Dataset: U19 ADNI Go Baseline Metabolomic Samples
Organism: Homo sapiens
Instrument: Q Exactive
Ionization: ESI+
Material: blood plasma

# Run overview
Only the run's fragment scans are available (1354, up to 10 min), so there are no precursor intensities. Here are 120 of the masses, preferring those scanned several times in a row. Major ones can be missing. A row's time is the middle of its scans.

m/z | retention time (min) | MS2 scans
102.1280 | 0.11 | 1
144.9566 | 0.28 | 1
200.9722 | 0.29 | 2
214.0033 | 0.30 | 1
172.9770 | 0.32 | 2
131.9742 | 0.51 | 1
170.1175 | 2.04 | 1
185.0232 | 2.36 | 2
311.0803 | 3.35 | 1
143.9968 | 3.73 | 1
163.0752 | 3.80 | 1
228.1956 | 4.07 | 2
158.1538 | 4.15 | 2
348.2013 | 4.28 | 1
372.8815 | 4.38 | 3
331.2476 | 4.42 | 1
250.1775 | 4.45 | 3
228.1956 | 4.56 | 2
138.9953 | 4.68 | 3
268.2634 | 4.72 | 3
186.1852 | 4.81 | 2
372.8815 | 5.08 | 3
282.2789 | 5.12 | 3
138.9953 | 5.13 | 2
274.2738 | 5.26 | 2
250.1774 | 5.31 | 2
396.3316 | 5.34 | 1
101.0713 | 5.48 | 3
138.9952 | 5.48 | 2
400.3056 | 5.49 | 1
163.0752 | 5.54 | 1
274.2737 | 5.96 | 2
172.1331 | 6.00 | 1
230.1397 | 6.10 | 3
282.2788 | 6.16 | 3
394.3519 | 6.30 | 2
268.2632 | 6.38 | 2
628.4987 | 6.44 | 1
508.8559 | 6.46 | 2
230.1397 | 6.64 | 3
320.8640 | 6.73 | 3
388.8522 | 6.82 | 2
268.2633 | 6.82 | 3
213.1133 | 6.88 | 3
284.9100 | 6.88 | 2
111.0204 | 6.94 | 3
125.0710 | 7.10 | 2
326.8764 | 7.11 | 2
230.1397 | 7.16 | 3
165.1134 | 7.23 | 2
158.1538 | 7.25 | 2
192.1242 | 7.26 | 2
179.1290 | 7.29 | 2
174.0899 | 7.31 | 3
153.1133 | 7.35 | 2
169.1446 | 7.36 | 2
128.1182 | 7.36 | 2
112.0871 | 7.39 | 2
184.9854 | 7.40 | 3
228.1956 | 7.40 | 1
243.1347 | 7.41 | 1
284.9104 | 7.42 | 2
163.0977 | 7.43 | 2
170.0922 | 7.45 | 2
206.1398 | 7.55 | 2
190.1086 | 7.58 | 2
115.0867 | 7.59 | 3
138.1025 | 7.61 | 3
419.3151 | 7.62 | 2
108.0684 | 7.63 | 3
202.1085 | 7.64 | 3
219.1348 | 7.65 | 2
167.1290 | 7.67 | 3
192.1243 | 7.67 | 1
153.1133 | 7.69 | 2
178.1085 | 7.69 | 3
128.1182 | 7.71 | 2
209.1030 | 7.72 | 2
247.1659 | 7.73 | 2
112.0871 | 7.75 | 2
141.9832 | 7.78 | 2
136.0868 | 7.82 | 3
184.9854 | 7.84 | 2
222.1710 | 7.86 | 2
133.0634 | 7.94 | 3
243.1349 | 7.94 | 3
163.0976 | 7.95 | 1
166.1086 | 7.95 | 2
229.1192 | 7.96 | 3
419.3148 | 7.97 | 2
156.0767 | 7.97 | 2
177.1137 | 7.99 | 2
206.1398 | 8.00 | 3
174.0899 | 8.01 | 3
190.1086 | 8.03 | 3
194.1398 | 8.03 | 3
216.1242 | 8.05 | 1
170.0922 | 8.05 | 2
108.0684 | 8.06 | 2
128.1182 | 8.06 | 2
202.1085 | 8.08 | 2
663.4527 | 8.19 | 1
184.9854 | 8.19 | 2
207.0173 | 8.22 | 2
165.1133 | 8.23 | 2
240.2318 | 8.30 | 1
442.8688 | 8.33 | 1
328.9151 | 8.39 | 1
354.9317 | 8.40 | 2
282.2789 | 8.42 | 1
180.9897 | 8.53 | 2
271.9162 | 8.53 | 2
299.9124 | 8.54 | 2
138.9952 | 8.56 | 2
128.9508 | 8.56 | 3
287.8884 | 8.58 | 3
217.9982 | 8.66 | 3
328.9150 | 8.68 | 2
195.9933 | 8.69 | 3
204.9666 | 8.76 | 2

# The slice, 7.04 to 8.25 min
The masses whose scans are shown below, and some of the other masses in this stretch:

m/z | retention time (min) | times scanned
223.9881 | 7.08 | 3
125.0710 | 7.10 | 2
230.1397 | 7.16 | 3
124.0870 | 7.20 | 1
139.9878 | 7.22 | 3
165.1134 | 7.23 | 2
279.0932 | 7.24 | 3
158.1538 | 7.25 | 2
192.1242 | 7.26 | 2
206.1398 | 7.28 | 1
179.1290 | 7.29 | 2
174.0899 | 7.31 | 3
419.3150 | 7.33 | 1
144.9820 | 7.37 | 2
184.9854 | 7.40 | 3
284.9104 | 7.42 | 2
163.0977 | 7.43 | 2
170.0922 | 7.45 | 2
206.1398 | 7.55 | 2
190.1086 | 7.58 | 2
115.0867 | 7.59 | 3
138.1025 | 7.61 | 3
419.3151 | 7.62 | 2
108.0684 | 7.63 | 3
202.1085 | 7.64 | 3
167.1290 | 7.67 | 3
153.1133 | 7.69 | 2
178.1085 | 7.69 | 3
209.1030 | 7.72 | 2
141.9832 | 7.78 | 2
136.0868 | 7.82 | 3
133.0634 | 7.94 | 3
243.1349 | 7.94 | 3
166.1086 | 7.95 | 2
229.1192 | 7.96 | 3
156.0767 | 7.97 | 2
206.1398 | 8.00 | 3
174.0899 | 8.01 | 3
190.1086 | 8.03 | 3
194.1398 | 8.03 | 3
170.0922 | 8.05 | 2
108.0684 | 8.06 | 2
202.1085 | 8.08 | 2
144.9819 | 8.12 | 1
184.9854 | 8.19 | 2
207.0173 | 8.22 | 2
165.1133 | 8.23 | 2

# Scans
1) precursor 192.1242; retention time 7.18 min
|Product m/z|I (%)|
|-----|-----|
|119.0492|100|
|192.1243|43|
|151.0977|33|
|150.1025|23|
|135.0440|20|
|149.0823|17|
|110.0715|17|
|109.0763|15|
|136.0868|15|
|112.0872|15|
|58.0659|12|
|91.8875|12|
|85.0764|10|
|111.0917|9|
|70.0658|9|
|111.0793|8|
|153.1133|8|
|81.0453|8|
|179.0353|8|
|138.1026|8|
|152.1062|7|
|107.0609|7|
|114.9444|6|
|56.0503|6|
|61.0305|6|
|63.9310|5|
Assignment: Tentative composition C9H14N5+. This scan alone may not settle the call.

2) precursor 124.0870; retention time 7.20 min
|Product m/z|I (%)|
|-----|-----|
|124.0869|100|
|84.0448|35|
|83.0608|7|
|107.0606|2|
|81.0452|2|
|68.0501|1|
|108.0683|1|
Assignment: Assigned product ions: 107.0606 C6H7N2+, 83.0608 C4H7N2+, 81.0452 C4H5N2+. C6H10N3+; most likely C6H9N3 as [M+H]+. No structure assigned.

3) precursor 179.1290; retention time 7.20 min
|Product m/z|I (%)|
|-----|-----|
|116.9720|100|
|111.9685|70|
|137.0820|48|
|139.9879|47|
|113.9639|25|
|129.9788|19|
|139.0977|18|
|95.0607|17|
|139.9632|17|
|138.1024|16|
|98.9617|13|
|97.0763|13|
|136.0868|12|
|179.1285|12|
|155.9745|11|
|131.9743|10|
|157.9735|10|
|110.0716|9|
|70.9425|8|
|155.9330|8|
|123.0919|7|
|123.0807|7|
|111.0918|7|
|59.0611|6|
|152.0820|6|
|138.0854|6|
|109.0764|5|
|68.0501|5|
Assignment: Mass differences fit C3H6 to 137.0820. Peaks explained: 139.0977 C6H11N4+, 137.0820 C6H9N4+. Tentative composition C9H15N4+. Much of the strong signal is not assigned to this ion.

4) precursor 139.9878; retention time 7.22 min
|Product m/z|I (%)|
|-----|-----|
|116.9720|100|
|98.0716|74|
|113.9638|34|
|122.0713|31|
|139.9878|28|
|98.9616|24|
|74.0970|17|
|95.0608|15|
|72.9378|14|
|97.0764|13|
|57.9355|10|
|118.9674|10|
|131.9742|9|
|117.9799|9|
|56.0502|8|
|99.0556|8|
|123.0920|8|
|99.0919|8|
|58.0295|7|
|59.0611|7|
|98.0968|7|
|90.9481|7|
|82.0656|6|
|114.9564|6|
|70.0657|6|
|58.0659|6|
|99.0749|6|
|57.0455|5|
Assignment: Likely inorganic or metal-containing ion. This scan alone may not settle the call.

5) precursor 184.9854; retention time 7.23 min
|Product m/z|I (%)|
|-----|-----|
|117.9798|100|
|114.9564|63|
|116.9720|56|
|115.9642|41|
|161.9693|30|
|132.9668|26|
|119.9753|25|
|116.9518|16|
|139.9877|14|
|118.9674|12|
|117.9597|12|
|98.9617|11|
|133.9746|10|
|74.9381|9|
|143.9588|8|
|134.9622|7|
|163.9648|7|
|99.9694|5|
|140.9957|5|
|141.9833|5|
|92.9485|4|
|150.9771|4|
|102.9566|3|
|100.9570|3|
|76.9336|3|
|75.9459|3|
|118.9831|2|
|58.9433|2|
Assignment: Likely inorganic or metal-containing ion.

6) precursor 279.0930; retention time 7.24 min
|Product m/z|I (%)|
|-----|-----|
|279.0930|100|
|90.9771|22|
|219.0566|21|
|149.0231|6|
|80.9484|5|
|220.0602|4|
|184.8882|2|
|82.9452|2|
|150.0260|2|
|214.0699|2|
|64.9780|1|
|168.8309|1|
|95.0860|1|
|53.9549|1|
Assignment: Composition C18H16OP+; not identified further. This scan alone may not settle the call.

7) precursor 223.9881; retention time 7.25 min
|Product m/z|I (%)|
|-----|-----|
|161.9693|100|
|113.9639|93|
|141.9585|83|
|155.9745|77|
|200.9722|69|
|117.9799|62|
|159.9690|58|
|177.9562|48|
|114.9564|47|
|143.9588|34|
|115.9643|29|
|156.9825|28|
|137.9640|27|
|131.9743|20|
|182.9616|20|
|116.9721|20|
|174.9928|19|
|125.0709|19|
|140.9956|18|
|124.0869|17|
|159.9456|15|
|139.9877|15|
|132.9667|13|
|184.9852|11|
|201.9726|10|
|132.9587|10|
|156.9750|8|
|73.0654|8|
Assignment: Likely inorganic or metal-containing ion.

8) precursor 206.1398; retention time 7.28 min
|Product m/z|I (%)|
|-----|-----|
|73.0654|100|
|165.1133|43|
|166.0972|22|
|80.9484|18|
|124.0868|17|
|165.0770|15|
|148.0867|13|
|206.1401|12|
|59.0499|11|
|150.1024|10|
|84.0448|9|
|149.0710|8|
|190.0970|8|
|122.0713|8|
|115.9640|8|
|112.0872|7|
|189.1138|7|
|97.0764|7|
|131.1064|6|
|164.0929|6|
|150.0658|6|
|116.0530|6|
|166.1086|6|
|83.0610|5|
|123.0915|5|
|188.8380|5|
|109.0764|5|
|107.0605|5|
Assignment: Tentative composition C10H16N5+. This scan alone may not settle the call. Much of the strong signal is not assigned to this ion.

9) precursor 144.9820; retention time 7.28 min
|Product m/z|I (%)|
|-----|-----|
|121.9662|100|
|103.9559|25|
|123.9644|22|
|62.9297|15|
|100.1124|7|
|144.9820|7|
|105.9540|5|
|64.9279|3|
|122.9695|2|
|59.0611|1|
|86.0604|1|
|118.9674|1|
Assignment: Likely inorganic or metal-containing ion.

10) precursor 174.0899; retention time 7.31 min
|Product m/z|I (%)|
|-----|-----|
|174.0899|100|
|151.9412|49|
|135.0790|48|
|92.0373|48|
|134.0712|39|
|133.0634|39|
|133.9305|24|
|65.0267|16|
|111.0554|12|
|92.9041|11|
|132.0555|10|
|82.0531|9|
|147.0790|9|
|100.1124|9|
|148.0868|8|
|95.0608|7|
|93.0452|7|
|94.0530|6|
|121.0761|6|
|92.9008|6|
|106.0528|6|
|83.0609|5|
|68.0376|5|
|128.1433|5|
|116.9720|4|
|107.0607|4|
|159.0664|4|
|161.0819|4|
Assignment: Mass differences fit HCN to 147.0790. Small ions: 159.0664 C8H7N4+, 134.0712 C7H8N3+, 132.0555 C7H6N3+, 107.0607 C6H7N2+, 95.0608 C5H7N2+.

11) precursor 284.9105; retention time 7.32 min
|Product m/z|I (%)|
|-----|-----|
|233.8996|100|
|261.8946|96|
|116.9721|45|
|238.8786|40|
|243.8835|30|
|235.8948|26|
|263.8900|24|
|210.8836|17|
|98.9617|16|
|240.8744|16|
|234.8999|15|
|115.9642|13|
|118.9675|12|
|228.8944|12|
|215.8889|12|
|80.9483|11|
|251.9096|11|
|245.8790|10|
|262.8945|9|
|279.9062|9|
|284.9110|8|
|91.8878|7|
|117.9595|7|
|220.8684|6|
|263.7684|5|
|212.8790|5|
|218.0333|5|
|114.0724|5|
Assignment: Likely inorganic or metal-containing ion.

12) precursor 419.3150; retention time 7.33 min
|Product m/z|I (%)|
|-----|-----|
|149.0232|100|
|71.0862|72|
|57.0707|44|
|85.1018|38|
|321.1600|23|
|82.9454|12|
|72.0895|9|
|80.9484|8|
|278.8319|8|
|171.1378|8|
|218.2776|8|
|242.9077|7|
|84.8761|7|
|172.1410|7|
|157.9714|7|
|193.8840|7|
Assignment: Small ions: 85.1018 C6H13+, 71.0862 C5H11+.

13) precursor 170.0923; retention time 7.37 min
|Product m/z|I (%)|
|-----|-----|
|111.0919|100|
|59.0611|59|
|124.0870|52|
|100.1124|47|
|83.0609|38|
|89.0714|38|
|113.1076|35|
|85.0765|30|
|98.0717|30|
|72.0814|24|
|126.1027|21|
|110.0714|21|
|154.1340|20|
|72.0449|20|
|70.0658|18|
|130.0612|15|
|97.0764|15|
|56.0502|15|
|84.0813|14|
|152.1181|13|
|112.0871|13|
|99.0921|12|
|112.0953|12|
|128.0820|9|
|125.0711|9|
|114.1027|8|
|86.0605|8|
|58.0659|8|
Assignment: Mass differences fit CO2 to 126.1027, CH2O2 to 124.0870, C2H4O2 to 110.0714. Fragments: 124.0870 C6H10N3+, 111.0919 C6H11N2+, 59.0611 C2H7N2+. C7H12N3O2+; most likely C7H11N3O2 as [M+H]+. No structure assigned.
Candidates, with the chance of each: 1-Methyl-L-histidine, Cn1cnc(CC(N)C(=O)O)c1 as [M+H]+, p=6%; 3-methylhistidine, C[n+]1c[nH]cc1CC(N)C(=O)O as [M+H]+, p=6%; 2-(1H-imidazol-5-ylmethylamino)propanoic acid, CC(NCc1cnc[nH]1)C(=O)O as [M+H]+, p=4%; none of these, p=84%

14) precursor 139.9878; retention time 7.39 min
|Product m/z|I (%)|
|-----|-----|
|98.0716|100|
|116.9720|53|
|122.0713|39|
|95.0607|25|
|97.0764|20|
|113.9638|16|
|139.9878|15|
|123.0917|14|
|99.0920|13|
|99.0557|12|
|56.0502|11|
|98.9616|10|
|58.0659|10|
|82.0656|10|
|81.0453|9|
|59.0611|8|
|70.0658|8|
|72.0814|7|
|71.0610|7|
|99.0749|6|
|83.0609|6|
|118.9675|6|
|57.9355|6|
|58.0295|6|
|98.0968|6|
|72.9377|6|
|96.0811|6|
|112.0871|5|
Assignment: Likely inorganic or metal-containing ion. This scan alone may not settle the call.

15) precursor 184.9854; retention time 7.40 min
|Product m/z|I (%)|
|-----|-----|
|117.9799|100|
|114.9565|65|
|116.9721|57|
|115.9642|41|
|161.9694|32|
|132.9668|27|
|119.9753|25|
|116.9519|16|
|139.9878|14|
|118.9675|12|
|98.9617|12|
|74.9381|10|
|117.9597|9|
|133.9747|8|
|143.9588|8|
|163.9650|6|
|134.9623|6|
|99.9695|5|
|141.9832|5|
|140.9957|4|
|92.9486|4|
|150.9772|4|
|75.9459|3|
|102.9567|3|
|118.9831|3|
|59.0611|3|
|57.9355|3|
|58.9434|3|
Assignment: Likely inorganic or metal-containing ion.

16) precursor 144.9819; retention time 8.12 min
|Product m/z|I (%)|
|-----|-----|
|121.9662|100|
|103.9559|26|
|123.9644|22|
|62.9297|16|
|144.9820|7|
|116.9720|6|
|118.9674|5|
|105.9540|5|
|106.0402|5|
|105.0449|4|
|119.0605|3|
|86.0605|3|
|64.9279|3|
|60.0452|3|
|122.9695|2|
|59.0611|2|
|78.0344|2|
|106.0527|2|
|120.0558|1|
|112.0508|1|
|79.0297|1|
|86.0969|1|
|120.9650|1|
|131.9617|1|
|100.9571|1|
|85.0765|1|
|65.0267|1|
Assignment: Likely inorganic or metal-containing ion.

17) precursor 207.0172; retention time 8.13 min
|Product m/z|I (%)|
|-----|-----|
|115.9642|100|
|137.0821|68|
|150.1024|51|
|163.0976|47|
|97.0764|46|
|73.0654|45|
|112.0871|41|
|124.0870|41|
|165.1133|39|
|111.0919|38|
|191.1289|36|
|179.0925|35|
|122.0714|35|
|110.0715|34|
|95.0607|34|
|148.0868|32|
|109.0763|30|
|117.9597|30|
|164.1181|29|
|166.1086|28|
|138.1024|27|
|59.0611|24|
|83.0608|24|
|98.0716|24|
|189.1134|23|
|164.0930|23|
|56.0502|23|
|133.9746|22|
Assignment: Likely inorganic or metal-containing ion. This scan alone may not settle the call.

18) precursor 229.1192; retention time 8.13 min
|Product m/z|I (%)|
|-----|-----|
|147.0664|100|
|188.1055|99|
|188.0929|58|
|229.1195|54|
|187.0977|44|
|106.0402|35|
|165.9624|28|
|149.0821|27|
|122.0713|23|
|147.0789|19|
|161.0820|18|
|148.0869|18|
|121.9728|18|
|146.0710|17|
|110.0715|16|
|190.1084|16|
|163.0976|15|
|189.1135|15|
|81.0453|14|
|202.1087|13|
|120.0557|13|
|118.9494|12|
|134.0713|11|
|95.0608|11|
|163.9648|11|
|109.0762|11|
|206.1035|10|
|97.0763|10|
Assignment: Mass differences fit HCN to 202.1087. Tentative composition C11H13N6+. The call may need more than this one scan.

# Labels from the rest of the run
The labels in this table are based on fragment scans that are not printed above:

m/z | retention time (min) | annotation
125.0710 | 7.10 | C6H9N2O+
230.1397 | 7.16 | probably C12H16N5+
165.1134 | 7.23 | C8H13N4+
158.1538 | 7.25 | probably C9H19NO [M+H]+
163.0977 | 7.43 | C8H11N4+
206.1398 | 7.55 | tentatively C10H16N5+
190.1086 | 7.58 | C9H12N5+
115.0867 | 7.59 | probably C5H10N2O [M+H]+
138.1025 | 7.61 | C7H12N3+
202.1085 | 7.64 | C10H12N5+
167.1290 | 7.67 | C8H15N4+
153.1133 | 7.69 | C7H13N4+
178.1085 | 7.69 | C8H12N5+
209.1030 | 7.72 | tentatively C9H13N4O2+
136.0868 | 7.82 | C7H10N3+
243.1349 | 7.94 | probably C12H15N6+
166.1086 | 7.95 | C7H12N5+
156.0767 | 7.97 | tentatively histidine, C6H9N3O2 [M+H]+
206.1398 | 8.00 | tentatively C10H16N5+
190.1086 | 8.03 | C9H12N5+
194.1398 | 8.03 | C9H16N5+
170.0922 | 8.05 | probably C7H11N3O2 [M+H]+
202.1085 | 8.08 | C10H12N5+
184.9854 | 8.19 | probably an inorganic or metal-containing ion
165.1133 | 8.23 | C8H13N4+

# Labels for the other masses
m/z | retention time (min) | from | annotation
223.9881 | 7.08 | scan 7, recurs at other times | probably an inorganic or metal-containing ion (perhaps background, or a peak's tail)
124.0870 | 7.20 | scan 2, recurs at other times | probably C6H9N3 [M+H]+ (perhaps background, or a peak's tail)
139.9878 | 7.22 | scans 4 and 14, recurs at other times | probably an inorganic or metal-containing ion (perhaps background, or a peak's tail)
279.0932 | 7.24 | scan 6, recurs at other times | probably C18H16OP+ (perhaps background, or a peak's tail)
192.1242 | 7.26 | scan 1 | tentatively C9H14N5+
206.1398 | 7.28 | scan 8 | tentatively C10H16N5+ (the spectrum may be mixed)
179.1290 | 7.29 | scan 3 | tentatively C9H15N4+ (the spectrum may be mixed)
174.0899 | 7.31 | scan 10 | no label
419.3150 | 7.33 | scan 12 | no label
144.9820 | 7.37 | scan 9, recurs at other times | probably an inorganic or metal-containing ion (perhaps background, or a peak's tail)
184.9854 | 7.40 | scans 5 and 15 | probably an inorganic or metal-containing ion
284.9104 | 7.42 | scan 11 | probably an inorganic or metal-containing ion
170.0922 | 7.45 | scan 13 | probably C7H11N3O2 [M+H]+
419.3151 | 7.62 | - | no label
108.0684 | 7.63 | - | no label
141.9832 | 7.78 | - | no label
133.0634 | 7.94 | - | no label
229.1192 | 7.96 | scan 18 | tentatively C11H13N6+
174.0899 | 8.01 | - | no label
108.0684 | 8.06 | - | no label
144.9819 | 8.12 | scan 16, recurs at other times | probably an inorganic or metal-containing ion (perhaps background, or a peak's tail)
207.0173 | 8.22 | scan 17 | probably an inorganic or metal-containing ion